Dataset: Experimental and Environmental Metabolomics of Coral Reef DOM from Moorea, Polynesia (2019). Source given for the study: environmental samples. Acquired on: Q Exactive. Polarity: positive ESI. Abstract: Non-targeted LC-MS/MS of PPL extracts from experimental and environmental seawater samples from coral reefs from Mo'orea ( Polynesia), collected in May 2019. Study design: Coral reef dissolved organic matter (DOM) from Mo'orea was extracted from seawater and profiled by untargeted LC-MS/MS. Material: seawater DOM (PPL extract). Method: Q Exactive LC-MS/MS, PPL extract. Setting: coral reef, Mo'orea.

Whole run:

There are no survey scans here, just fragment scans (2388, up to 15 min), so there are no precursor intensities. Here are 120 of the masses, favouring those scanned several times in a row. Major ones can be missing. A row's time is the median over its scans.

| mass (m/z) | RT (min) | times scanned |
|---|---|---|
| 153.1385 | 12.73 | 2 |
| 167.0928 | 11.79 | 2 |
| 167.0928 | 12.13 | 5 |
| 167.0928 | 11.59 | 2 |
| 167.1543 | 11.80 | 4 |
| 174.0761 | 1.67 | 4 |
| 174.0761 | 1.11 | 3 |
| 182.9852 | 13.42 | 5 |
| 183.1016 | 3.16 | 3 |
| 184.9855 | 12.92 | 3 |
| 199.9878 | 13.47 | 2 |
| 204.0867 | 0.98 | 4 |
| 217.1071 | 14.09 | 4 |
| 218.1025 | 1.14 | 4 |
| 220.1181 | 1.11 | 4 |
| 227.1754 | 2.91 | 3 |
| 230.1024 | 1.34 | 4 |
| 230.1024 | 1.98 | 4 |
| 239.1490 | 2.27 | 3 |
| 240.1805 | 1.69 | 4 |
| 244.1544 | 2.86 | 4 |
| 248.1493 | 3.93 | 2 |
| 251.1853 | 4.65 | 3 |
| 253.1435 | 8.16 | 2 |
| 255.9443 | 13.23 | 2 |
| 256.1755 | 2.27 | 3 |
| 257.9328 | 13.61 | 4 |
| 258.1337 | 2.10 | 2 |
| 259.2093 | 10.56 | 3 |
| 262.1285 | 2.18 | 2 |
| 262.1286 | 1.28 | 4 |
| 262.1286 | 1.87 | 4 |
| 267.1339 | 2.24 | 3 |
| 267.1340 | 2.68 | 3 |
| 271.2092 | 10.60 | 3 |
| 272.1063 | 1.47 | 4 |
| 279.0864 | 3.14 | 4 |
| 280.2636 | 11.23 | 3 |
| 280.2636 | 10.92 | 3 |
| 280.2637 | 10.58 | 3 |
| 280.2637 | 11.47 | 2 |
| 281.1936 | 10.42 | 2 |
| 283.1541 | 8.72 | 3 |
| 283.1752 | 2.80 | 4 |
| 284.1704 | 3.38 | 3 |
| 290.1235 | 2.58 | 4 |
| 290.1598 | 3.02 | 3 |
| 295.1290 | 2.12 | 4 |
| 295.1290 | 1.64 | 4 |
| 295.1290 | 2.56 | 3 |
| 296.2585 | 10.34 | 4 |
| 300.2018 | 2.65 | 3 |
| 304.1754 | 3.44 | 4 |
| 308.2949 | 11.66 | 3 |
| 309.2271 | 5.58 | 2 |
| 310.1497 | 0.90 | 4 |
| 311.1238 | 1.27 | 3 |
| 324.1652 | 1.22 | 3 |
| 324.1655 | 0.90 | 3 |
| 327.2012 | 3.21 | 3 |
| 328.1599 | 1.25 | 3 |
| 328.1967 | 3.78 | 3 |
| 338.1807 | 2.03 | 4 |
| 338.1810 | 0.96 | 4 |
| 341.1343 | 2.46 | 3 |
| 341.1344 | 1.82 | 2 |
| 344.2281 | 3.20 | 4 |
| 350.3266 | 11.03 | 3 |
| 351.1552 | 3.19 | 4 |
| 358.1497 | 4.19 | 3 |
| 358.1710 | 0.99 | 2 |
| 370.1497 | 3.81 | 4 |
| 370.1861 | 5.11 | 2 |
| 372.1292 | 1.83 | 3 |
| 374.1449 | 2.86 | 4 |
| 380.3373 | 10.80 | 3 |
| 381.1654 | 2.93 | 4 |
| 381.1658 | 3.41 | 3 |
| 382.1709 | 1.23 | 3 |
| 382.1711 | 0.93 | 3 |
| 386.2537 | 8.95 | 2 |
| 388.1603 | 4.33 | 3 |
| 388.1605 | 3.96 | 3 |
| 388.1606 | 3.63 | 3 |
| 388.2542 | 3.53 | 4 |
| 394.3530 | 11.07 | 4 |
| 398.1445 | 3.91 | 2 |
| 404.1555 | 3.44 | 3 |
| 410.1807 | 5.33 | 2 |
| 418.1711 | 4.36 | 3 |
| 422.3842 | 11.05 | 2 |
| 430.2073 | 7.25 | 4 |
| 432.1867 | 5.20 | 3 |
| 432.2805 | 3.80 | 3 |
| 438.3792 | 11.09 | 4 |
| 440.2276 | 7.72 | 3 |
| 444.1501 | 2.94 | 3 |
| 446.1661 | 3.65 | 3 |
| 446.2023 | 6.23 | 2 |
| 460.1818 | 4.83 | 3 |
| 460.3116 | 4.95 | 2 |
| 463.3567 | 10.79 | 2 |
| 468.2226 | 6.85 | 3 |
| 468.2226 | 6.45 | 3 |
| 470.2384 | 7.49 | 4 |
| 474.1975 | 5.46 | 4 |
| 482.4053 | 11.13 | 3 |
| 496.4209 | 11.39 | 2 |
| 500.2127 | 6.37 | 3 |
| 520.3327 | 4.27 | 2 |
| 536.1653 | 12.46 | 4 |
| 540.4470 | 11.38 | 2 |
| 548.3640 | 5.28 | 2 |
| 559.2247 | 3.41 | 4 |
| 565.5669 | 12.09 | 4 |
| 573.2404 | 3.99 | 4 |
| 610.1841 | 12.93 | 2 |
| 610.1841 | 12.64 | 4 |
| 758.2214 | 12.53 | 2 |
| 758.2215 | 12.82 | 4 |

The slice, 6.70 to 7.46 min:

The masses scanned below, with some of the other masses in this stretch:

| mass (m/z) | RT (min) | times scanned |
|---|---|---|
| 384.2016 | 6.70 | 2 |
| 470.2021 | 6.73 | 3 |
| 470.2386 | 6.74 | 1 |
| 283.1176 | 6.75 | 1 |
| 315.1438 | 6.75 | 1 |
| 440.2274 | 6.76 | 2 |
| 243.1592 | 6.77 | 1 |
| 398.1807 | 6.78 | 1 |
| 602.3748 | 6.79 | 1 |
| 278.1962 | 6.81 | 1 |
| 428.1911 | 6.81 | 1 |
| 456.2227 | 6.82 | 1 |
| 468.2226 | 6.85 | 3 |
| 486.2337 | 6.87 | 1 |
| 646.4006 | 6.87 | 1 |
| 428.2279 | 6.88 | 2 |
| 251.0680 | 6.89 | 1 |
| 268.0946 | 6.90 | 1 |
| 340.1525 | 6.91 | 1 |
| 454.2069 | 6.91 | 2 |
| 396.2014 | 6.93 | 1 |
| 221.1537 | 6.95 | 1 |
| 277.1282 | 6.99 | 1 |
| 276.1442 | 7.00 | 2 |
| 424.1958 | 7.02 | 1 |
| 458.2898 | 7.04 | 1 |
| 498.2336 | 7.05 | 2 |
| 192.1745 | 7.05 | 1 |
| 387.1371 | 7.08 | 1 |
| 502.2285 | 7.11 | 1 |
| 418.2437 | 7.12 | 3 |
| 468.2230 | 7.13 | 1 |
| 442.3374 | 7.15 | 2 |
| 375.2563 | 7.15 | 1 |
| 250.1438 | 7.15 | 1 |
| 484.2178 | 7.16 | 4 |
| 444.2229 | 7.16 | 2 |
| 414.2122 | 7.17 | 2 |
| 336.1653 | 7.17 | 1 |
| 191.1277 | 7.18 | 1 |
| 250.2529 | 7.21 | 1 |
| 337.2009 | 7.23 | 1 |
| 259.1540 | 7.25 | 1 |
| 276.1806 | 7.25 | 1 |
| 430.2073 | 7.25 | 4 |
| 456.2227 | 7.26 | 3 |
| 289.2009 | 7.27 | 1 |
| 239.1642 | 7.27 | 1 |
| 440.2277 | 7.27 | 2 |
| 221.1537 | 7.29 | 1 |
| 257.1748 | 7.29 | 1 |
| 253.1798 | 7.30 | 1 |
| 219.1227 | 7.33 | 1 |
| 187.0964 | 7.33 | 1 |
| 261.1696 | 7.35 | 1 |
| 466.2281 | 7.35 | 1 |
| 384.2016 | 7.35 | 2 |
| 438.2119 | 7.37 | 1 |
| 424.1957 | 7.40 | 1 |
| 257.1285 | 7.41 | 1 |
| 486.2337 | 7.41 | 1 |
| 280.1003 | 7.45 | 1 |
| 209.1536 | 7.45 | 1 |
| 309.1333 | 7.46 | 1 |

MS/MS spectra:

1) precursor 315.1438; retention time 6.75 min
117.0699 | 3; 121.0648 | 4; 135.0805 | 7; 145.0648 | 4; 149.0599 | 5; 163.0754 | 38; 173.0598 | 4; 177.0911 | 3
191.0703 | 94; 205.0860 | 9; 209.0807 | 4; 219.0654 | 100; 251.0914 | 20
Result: Ion C15H23O7+, likely [M+H]+ of C15H22O7; structure open. (p = 0.95).
Fragment ions: 135.0805: C9H11O+ | 145.0648: C10H9O+ | 149.0599: C9H9O2+ | 163.0754: C10H11O2+ | 205.0860: C12H13O3+ | 209.0807: C11H13O4+ | 219.0654: C12H11O4+ | 251.0914: C13H15O5+

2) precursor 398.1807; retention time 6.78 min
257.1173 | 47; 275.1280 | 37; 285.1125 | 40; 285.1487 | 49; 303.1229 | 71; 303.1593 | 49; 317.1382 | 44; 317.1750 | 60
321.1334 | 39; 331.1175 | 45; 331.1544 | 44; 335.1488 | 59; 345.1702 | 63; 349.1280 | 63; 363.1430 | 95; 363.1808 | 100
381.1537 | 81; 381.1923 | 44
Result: Ion C19H28NO8+, likely [M+NH4]+ of C19H24O8; structure open. (p = 0.99).
Fragment ions: 257.1173: C16H17O3+ | 275.1280: C16H19O4+ | 285.1125: C17H17O4+ | 285.1487: C18H21O3+ | 303.1229: C17H19O5+ | 303.1593: C18H23O4+ | 317.1382: C18H21O5+ | 321.1334: C17H21O6+ | 331.1175: C18H19O6+ | 335.1488: C18H23O6+ | 349.1280: C18H21O7+ | 381.1537: C19H25O8+

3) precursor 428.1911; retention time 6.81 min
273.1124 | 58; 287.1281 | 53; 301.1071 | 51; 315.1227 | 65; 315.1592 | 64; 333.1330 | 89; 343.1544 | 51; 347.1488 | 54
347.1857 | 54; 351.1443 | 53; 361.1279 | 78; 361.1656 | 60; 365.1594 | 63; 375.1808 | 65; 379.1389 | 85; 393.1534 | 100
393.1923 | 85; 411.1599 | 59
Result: Ion C20H30NO9+, likely [M+NH4]+ of C20H26O9; structure open. (p = 0.95).
Fragment ions: 287.1281: C17H19O4+ | 301.1071: C17H17O5+ | 315.1227: C18H19O5+ | 315.1592: C19H23O4+ | 333.1330: C18H21O6+ | 347.1488: C19H23O6+ | 351.1443: C18H23O7+ | 361.1279: C19H21O7+ | 365.1594: C19H25O7+ | 379.1389: C19H23O8+

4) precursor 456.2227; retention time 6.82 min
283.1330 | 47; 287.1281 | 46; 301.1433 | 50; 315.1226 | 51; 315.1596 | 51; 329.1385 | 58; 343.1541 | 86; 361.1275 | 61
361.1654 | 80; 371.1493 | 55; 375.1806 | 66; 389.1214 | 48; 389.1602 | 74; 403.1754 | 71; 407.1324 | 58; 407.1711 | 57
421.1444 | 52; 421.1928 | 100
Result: Composition C22H34NO9+; not identified further. (p = 1.00).
Fragment ions: 315.1596: C19H23O4+ | 329.1385: C19H21O5+ | 343.1541: C20H23O5+ | 361.1275: C19H21O7+ | 361.1654: C20H25O6+ | 371.1493: C21H23O6+ | 375.1806: C21H27O6+ | 389.1602: C21H25O7+ | 403.1754: C22H27O7+ | 407.1711: C21H27O8+

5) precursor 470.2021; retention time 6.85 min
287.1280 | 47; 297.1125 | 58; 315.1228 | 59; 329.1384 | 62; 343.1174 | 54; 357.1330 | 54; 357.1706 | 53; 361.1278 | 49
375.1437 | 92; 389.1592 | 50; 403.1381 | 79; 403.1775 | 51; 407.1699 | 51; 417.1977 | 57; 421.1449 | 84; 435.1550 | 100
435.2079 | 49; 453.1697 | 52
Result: Ion C22H32NO10+, likely [M+NH4]+ of C22H28O10; structure open. (p = 0.96).
Fragment ions: 287.1280: C17H19O4+ | 329.1384: C19H21O5+ | 343.1174: C19H19O6+ | 357.1330: C20H21O6+ | 357.1706: C21H25O5+ | 361.1278: C19H21O7+ | 375.1437: C20H23O7+ | 389.1592: C21H25O7+ | 403.1381: C21H23O8+ | 407.1699: C21H27O8+

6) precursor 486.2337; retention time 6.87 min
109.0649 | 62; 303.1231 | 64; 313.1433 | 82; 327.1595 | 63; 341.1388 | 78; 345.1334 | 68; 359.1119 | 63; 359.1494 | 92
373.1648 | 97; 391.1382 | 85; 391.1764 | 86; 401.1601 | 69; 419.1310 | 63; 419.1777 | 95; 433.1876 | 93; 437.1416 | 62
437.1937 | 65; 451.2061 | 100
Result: Composition C23H36NO10+; not identified further.

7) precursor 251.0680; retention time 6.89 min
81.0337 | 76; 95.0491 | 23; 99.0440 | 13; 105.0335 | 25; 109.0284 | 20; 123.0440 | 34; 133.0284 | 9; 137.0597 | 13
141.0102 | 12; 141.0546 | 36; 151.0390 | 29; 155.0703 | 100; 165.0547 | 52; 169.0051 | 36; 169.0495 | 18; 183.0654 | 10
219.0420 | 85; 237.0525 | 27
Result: Ion C10H16ClO5+, likely [M+H]+ of C10H15ClO5; structure open. (p = 0.80).
Fragment ions: 81.0337: C5H5O+ | 95.0491: C6H7O+ | 99.0440: C5H7O2+ | 105.0335: C7H5O+ | 109.0284: C6H5O2+ | 123.0440: C7H7O2+ | 133.0284: C8H5O2+ | 137.0597: C8H9O2+ | 141.0102: C7H6ClO+ | 141.0546: C7H9O3+ | 151.0390: C8H7O3+ | 155.0703: C8H11O3+ | 165.0547: C9H9O3+ | 169.0051: C8H6ClO2+ | 169.0495: C8H9O4+ | 183.0654: C9H11O4+ | 219.0420: C9H12ClO4+ | 237.0525: C9H14ClO5+

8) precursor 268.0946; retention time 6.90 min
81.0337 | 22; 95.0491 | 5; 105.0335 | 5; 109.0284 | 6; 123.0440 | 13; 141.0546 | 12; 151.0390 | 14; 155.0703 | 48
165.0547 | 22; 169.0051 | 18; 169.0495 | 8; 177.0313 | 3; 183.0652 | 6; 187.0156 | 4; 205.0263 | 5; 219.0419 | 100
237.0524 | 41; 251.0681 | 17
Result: Elutes with scan 7, and the two masses fit one molecule, C10H15ClO5, as [M+H]+ there and [M+NH4]+ here. Going by this scan only: Ion formula probably C11H19KNO4+. This ion alone may not settle the call. (p = 0.78).
Fragment ions: 81.0337: C5H5O+ | 95.0491: C6H7O+ | 105.0335: C7H5O+ | 109.0284: C6H5O2+ | 123.0440: C7H7O2+ | 141.0546: C7H9O3+ | 151.0390: C8H7O3+ | 155.0703: C8H11O3+ | 165.0547: C9H9O3+ | 169.0051: C9H6KO+ | 169.0495: C8H9O4+ | 183.0652: C9H11O4+ | 205.0263: C9H10KO3+ | 219.0419: C10H12KO3+ | 237.0524: C10H14KO4+ | 251.0681: C11H16KO4+

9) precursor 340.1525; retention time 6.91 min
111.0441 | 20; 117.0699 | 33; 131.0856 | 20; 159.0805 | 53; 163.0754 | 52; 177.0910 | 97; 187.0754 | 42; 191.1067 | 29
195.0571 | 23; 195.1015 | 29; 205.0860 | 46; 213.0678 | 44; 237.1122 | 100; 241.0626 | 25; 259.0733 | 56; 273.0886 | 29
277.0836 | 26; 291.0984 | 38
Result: Ion formula probably C14H27ClNO6+. (p = 0.75).
Fragment ions: 111.0441: C6H7O2+ | 117.0699: C9H9+ | 131.0856: C10H11+ | 159.0805: C11H11O+ | 163.0754: C10H11O2+ | 177.0910: C11H13O2+ | 187.0754: C12H11O2+ | 191.1067: C12H15O2+ | 195.0571: C11H12ClO+ | 195.1015: C11H15O3+ | 213.0678: C11H14ClO2+ | 241.0626: C12H14ClO3+ | 259.0733: C12H16ClO4+ | 273.0886: C13H18ClO4+ | 277.0836: C12H18ClO5+

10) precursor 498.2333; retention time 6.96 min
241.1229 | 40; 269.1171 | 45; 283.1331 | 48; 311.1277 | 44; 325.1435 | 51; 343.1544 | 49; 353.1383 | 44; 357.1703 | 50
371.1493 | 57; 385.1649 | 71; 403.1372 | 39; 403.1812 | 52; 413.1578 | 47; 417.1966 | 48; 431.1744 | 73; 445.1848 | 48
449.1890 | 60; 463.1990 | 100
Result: Ion C24H36NO10+, likely [M+NH4]+ of C24H32O10; structure open. (p = 0.96).
Fragment ions: 241.1229: C16H17O2+ | 269.1171: C17H17O3+ | 353.1383: C21H21O5+ | 357.1703: C21H25O5+ | 371.1493: C21H23O6+ | 385.1649: C22H25O6+ | 445.1848: C24H29O8+

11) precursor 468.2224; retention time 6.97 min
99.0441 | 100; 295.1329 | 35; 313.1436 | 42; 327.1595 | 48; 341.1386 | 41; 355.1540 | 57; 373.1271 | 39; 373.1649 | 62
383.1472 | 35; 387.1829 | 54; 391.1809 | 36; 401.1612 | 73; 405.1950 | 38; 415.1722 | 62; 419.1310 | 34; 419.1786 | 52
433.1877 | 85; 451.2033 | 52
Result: Ion C23H34NO9+, likely [M+NH4]+ of C23H30O9; structure open.

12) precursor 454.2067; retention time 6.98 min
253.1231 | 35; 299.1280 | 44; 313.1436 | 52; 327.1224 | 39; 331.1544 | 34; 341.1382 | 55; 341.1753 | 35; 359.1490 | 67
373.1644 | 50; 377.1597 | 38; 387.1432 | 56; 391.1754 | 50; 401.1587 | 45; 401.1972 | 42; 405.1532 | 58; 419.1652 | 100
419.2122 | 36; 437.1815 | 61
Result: Ion C22H32NO9+, likely [M+NH4]+ of C22H28O9; structure open. (p = 0.95).
Fragment ions: 313.1436: C19H21O4+ | 327.1224: C19H19O5+ | 331.1544: C19H23O5+ | 341.1382: C20H21O5+ | 341.1753: C21H25O4+ | 359.1490: C20H23O6+ | 373.1644: C21H25O6+ | 377.1597: C20H25O7+ | 387.1432: C21H23O7+ | 391.1754: C21H27O7+ | 401.1587: C22H25O7+ | 437.1815: C22H29O9+

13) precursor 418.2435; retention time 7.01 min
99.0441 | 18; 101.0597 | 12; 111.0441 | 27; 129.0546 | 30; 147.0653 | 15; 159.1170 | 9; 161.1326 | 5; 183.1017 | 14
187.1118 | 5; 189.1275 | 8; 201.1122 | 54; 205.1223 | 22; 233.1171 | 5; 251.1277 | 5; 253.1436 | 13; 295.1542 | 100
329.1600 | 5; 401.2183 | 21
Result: Composition C20H36NO8+; not identified further. (p = 0.98).
Fragment ions: 99.0441: C5H7O2+ | 101.0597: C5H9O2+ | 111.0441: C6H7O2+ | 129.0546: C6H9O3+ | 147.0653: C6H11O4+ | 159.1170: C12H15+ | 161.1326: C12H17+ | 183.1017: C10H15O3+ | 187.1118: C13H15O+ | 189.1275: C13H17O+ | 201.1122: C10H17O4+ | 205.1223: C13H17O2+ | 253.1436: C14H21O4+ | 329.1600: C16H25O7+ | 401.2183: C20H33O8+

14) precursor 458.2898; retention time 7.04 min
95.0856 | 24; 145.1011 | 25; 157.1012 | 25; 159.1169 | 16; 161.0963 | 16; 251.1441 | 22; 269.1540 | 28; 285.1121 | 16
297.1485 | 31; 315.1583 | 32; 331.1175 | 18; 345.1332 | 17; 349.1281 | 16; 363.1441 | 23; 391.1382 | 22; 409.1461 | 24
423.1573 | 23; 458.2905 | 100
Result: Composition C27H40NO5+; not identified further. This scan alone may not settle the call. (p = 0.95).
Fragment ions: 95.0856: C7H11+ | 145.1011: C11H13+ | 157.1012: C12H13+ | 159.1169: C12H15+ | 161.0963: C11H13O+ | 251.1441: C18H19O+ | 269.1540: C18H21O2+ | 285.1121: C17H17O4+ | 297.1485: C19H21O3+ | 458.2905: C27H40NO5+ precursor

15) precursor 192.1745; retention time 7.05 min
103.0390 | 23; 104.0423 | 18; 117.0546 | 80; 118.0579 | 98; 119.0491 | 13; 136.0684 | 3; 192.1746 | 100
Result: Ion formula probably C13H22N+. This ion alone may not settle the call. Some main peaks are unassigned, so the spectrum may be mixed.

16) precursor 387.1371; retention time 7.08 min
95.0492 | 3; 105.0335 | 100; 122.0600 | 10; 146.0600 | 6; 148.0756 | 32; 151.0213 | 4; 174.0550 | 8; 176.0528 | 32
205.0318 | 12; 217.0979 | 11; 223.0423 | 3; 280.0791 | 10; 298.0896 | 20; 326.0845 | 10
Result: Ion C20H23N2O4S+, likely [M+H]+ of C20H22N2O4S; structure open. (p = 0.90).
Fragment ions: 105.0335: C7H5O+ | 122.0600: C7H8NO+ | 146.0600: C9H8NO+ | 148.0756: C9H10NO+ | 174.0550: C10H8NO2+ | 176.0528: C10H10NS+ | 205.0318: C11H9O2S+ | 217.0979: C12H13N2O2+ | 280.0791: C17H14NOS+ | 298.0896: C17H16NO2S+ | 326.0845: C18H16NO3S+

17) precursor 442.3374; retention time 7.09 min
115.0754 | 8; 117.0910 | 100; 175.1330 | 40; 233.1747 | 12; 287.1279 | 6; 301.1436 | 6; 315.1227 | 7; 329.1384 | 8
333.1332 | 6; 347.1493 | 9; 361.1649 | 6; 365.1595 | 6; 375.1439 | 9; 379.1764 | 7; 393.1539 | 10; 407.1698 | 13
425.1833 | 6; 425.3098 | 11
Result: Likely PPG (7), CC(O)COC(C)COC(C)COC(C)COC(C)COC(C)COC(C)CO or a close isomer (C21H44O8, [M+NH4]+). (p = 0.78). Class: Organooxygen compounds.
Fragment ions: 115.0754: C6H11O2+ | 117.0910: C6H13O2+ | 175.1330: C9H19O3+ | 233.1747: C12H25O4+
Possible structures for C21H44O8 [M+NH4]+ (probability): PPG (7), CC(O)COC(C)COC(C)COC(C)COC(C)COC(C)COC(C)CO 0.10 | other 0.90

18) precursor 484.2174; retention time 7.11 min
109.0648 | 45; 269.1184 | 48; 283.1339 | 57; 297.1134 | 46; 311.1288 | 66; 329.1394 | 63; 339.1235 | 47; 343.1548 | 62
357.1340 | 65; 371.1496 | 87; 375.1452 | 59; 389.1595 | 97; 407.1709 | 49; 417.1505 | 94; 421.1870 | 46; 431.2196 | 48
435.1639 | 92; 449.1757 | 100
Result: Composition C23H34NO10+; not identified further. (p = 1.00).
Fragment ions: 109.0648: C7H9O+ | 339.1235: C20H19O5+ | 343.1548: C20H23O5+ | 357.1340: C20H21O6+ | 371.1496: C21H23O6+ | 375.1452: C20H23O7+ | 389.1595: C21H25O7+ | 407.1709: C21H27O8+ | 421.1870: C22H29O8+

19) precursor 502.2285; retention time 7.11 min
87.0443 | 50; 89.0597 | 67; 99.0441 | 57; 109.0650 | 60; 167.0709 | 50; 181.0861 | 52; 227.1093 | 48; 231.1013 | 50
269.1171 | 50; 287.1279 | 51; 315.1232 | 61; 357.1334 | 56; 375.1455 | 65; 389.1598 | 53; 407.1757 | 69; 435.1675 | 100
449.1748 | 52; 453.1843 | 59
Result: Ion formula probably C23H36NO11+. (p = 0.56).
Fragment ions: 87.0443: C4H7O2+ | 89.0597: C4H9O2+ | 99.0441: C5H7O2+ | 109.0650: C7H9O+ | 167.0709: C9H11O3+ | 181.0861: C10H13O3+ | 231.1013: C14H15O3+ | 269.1171: C17H17O3+ | 357.1334: C20H21O6+ | 389.1598: C21H25O7+

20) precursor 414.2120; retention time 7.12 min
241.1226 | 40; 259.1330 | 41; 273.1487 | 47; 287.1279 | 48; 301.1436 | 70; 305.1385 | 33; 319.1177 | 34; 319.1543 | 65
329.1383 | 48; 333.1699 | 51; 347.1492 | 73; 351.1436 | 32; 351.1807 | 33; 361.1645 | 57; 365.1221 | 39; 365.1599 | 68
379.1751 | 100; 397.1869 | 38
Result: Ion C20H32NO8+, likely [M+NH4]+ of C20H28O8; structure open. (p = 0.99).
Fragment ions: 273.1487: C17H21O3+ | 287.1279: C17H19O4+ | 301.1436: C18H21O4+ | 305.1385: C17H21O5+ | 319.1177: C17H19O6+ | 319.1543: C18H23O5+ | 329.1383: C19H21O5+ | 333.1699: C19H25O5+ | 347.1492: C19H23O6+ | 351.1436: C18H23O7+ | 351.1807: C19H27O6+ | 361.1645: C20H25O6+ | 365.1599: C19H25O7+ | 379.1751: C20H27O7+ | 397.1869: C20H29O8+

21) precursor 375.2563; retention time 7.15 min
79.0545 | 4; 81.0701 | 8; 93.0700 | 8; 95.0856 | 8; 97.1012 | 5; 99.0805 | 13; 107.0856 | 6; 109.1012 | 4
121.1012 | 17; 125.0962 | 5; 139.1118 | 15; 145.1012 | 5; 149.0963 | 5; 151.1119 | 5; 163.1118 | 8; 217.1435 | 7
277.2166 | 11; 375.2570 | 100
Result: Tentative formulas, best first: C20H39O4S+ 0.56. The first would be C20H38O4S as [M+H]+. Assuming C20H39O4S+: assigned ions: 277.2166 C18H29O2+, 217.1435 C11H21O4+, 163.1118 C11H15O+, 151.1119 C10H15O+, 149.0963 C10H13O+, 145.1012 C11H13+, 139.1118 C9H15O+, 125.0962 C8H13O+, 121.1012 C9H13+, 109.1012 C8H13+, 107.0856 C8H11+, 99.0805 C6H11O+, 97.1012 C7H13+, 95.0856 C7H11+, 93.0700 C7H9+, 81.0701 C6H9+, 79.0545 C6H7+.

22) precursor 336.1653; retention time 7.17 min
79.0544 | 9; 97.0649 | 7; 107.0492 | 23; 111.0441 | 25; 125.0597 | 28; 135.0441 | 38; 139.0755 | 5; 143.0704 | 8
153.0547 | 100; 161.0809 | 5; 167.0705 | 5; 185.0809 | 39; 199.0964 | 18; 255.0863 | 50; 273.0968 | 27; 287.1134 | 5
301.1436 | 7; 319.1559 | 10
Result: Ion C14H26NO8+, likely [M+NH4]+ of C14H22O8; structure open. (p = 0.99).
Fragment ions: 79.0544: C6H7+ | 97.0649: C6H9O+ | 107.0492: C7H7O+ | 111.0441: C6H7O2+ | 125.0597: C7H9O2+ | 135.0441: C8H7O2+ | 139.0755: C8H11O2+ | 143.0704: C7H11O3+ | 153.0547: C8H9O3+ | 161.0809: C7H13O4+ | 167.0705: C9H11O3+ | 185.0809: C9H13O4+ | 199.0964: C10H15O4+ | 255.0863: C12H15O6+ | 273.0968: C12H17O7+ | 287.1134: C13H19O7+

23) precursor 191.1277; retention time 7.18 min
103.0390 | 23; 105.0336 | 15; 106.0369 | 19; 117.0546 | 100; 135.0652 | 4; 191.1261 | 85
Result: Tentative formulas, best first: C9H19O4+ 0.88. The first would be C9H18O4 as [M+H]+. Assuming C9H19O4+: fragment formulas: 117.0546 C5H9O3+, 103.0390 C4H7O3+.

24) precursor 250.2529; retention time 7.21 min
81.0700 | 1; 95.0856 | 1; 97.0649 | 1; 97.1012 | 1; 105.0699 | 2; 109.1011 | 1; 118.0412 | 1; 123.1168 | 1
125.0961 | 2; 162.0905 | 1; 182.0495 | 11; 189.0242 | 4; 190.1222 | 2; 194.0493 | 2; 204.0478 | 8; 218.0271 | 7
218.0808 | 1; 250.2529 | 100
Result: Ion formula probably C17H32N+. This scan alone may not settle the call.

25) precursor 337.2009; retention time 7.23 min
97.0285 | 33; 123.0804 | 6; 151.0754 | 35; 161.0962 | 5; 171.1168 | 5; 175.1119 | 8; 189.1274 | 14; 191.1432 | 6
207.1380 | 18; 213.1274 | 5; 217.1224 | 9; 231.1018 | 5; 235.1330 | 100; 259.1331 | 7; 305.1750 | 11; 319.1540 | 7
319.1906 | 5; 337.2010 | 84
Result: Composition C19H29O5+; not identified further. (p = 1.00).
Fragment ions: 97.0285: C5H5O2+ | 123.0804: C8H11O+ | 151.0754: C9H11O2+ | 161.0962: C11H13O+ | 171.1168: C13H15+ | 175.1119: C12H15O+ | 189.1274: C13H17O+ | 191.1432: C13H19O+ | 207.1380: C13H19O2+ | 217.1224: C14H17O2+ | 235.1330: C14H19O3+ | 259.1331: C16H19O3+ | 305.1750: C18H25O4+ | 319.1906: C19H27O4+ | 337.2010: C19H29O5+ precursor

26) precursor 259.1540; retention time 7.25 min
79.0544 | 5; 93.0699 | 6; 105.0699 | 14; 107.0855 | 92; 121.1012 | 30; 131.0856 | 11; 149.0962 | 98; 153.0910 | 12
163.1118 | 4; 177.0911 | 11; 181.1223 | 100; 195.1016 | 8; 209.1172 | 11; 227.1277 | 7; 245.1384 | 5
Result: Ion C13H23O5+, likely [M+H]+ of C13H22O5; structure open. (p = 0.98).
Fragment ions: 79.0544: C6H7+ | 93.0699: C7H9+ | 105.0699: C8H9+ | 107.0855: C8H11+ | 121.1012: C9H13+ | 131.0856: C10H11+ | 149.0962: C10H13O+ | 153.0910: C9H13O2+ | 177.0911: C11H13O2+ | 181.1223: C11H17O2+ | 195.1016: C11H15O3+ | 209.1172: C12H17O3+ | 227.1277: C12H19O4+ | 245.1384: C12H21O5+

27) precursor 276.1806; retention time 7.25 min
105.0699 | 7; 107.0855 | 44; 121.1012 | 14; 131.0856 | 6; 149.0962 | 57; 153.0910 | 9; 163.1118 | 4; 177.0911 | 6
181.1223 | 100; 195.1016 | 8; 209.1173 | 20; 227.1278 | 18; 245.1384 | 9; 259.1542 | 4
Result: Comes out with scan 26, and together they fit one molecule, C13H22O5, as [M+H]+ there and [M+NH4]+ here. That would make the ion C13H26NO5+.
Fragment ions: 105.0699: C8H9+ | 107.0855: C8H11+ | 121.1012: C9H13+ | 131.0856: C10H11+ | 149.0962: C10H13O+ | 177.0911: C11H13O2+ | 181.1223: C11H17O2+ | 195.1016: C11H15O3+ | 209.1173: C12H17O3+ | 227.1278: C12H19O4+ | 245.1384: C12H21O5+ | 259.1542: C13H23O5+

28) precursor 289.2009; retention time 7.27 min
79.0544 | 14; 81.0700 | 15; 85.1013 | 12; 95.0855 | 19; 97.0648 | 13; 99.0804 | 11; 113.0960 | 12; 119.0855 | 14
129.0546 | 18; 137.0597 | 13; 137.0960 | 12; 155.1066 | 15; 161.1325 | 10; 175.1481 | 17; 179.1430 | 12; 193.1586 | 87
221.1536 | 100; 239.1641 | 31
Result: Ion C15H29O5+, likely [M+H]+ of C15H28O5; structure open. (p = 1.00).
Fragment ions: 79.0544: C6H7+ | 81.0700: C6H9+ | 85.1013: C6H13+ | 95.0855: C7H11+ | 97.0648: C6H9O+ | 99.0804: C6H11O+ | 113.0960: C7H13O+ | 119.0855: C9H11+ | 129.0546: C6H9O3+ | 137.0597: C8H9O2+ | 137.0960: C9H13O+ | 155.1066: C9H15O2+ | 161.1325: C12H17+ | 175.1481: C13H19+ | 179.1430: C12H19O+ | 193.1586: C13H21O+ | 221.1536: C14H21O2+ | 239.1641: C14H23O3+

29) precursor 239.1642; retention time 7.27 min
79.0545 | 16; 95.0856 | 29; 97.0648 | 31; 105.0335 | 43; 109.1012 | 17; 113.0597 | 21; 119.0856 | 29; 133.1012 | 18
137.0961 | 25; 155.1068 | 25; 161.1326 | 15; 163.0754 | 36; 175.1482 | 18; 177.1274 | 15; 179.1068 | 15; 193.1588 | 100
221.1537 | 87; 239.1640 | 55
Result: Composition C14H23O3+; not identified further. (p = 1.00).
Fragment ions: 79.0545: C6H7+ | 95.0856: C7H11+ | 97.0648: C6H9O+ | 105.0335: C7H5O+ | 109.1012: C8H13+ | 113.0597: C6H9O2+ | 119.0856: C9H11+ | 133.1012: C10H13+ | 137.0961: C9H13O+ | 155.1068: C9H15O2+ | 161.1326: C12H17+ | 175.1482: C13H19+ | 177.1274: C12H17O+ | 179.1068: C11H15O2+ | 193.1588: C13H21O+ | 221.1537: C14H21O2+ | 239.1640: C14H23O3+ precursor

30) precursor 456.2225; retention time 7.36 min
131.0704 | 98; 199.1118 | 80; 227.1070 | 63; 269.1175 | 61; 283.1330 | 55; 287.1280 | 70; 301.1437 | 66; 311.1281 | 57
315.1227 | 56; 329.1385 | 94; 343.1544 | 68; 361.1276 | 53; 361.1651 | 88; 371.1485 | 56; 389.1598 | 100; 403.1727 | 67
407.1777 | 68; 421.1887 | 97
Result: Ion C22H34NO9+, likely [M+NH4]+ of C22H30O9; structure open. (p = 0.96).
Fragment ions: 131.0704: C6H11O3+ | 199.1118: C14H15O+ | 227.1070: C15H15O2+ | 311.1281: C19H19O4+ | 329.1385: C19H21O5+ | 343.1544: C20H23O5+ | 361.1276: C19H21O7+ | 361.1651: C20H25O6+ | 371.1485: C21H23O6+ | 389.1598: C21H25O7+

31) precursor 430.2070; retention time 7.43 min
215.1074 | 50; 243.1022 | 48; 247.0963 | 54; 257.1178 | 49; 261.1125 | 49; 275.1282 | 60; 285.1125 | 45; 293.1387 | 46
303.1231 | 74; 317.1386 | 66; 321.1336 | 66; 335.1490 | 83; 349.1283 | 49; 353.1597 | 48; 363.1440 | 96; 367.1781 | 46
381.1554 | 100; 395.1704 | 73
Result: Ion C20H32NO9+, likely [M+NH4]+ of C20H28O9; structure open. (p = 0.97).
Fragment ions: 215.1074: C14H15O2+ | 285.1125: C17H17O4+ | 293.1387: C16H21O5+ | 303.1231: C17H19O5+ | 317.1386: C18H21O5+ | 321.1336: C17H21O6+ | 335.1490: C18H23O6+ | 349.1283: C18H21O7+ | 353.1597: C18H25O7+ | 363.1440: C19H23O7+ | 381.1554: C19H25O8+ | 395.1704: C20H27O8+

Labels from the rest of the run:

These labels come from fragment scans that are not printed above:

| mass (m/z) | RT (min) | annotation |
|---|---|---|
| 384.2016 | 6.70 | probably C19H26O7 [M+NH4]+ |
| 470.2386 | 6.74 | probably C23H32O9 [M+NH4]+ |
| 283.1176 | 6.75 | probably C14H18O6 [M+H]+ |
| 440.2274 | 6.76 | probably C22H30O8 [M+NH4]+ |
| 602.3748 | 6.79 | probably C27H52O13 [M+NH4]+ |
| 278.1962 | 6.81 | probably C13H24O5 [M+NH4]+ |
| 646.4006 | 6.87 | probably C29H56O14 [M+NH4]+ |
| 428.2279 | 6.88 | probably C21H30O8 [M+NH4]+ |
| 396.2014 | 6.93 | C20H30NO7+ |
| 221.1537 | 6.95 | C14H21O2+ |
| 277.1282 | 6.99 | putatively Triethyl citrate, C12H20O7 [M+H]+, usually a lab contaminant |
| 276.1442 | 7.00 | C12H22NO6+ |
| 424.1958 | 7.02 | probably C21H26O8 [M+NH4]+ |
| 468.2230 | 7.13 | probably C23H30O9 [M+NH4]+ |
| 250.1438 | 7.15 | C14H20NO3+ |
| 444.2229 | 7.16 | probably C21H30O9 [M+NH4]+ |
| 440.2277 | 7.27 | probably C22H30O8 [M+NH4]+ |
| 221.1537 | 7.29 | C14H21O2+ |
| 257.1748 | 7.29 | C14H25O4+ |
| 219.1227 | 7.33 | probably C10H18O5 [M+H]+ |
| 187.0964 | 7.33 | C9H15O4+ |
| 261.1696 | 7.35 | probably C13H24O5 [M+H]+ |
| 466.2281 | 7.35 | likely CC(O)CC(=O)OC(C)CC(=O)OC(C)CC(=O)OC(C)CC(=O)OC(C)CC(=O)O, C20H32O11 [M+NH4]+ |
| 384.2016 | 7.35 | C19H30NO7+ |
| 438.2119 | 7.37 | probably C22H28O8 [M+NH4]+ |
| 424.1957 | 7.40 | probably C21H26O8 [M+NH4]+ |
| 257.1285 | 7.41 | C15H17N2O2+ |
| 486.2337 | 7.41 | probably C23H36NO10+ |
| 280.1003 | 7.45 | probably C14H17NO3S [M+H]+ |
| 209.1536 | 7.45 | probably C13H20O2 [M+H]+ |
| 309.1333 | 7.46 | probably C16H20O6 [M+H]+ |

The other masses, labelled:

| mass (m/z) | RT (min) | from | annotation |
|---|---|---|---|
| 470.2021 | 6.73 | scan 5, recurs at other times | probably C22H28O10 [M+NH4]+ (perhaps background, or a peak's tail) |
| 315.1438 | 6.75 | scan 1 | probably C15H22O7 [M+H]+ |
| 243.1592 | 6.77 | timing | probably [M+H-H2O]+ of the molecule that gives 278.1962 (C13H24O5) |
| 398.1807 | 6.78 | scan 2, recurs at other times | probably C19H24O8 [M+NH4]+ (perhaps background, or a peak's tail) |
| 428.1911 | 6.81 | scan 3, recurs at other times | probably C20H26O9 [M+NH4]+ (perhaps background, or a peak's tail) |
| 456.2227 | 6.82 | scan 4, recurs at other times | C22H34NO9+ (perhaps background, or a peak's tail) |
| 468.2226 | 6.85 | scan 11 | probably C23H30O9 [M+NH4]+ |
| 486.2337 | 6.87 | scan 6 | probably C23H36NO10+ |
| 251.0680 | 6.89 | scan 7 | probably C10H15ClO5 [M+H]+ |
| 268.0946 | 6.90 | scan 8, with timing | tentatively C11H19KNO4+, though it may just be [M+NH4]+ of the molecule that gives 251.0680 (C10H15ClO5) |
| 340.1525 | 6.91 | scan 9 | tentatively C14H27ClNO6+ |
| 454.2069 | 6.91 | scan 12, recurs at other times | probably C22H28O9 [M+NH4]+ (perhaps background, or a peak's tail) |
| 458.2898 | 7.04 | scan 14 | probably C27H40NO5+ |
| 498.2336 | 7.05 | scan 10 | probably C24H32O10 [M+NH4]+ |
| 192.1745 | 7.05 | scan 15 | tentatively C13H22N+ (the spectrum may be mixed) |
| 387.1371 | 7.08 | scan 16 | probably C20H22N2O4S [M+H]+ |
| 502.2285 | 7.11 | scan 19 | tentatively C23H36NO11+ |
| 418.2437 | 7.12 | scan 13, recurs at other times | C20H36NO8+ (perhaps background, or a peak's tail) |
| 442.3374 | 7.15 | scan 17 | likely PPG (7) or an isomer, C21H44O8 [M+NH4]+, usually a lab contaminant |
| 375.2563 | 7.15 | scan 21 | unassigned |
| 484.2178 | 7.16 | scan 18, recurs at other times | C23H34NO10+ (perhaps background, or a peak's tail) |
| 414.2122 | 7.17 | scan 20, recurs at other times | probably C20H28O8 [M+NH4]+ (perhaps background, or a peak's tail) |
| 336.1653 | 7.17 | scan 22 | probably C14H22O8 [M+NH4]+ |
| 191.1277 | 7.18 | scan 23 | unassigned |
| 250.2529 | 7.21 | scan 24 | tentatively C17H32N+ |
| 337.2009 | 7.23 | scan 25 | C19H29O5+ |
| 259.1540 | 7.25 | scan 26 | probably C13H22O5 [M+H]+ |
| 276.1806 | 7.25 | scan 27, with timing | probably [M+NH4]+ of the molecule that gives 259.1540 (C13H22O5) |
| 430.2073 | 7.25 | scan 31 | probably C20H28O9 [M+NH4]+ |
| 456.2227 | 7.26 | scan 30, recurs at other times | probably C22H30O9 [M+NH4]+ (perhaps background, or a peak's tail) |
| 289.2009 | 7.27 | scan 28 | probably C15H28O5 [M+H]+ |
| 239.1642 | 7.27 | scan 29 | C14H23O3+ |
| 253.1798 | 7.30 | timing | probably [M+H-2H2O]+ of the molecule that gives 289.2009 (C15H28O5) |

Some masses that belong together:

- At 6.81 min, 2 masses probably come from one molecule, C13H24O5: 278.1962 [M+NH4]+ and 243.1592 [M+H-H2O]+.
- At 7.25 min, 2 masses probably come from one molecule, C13H22O5: 259.1540 [M+H]+ and 276.1806 [M+NH4]+.
- At 7.27 min, 2 masses probably come from one molecule, C15H28O5: 289.2009 [M+H]+ and 253.1798 [M+H-2H2O]+.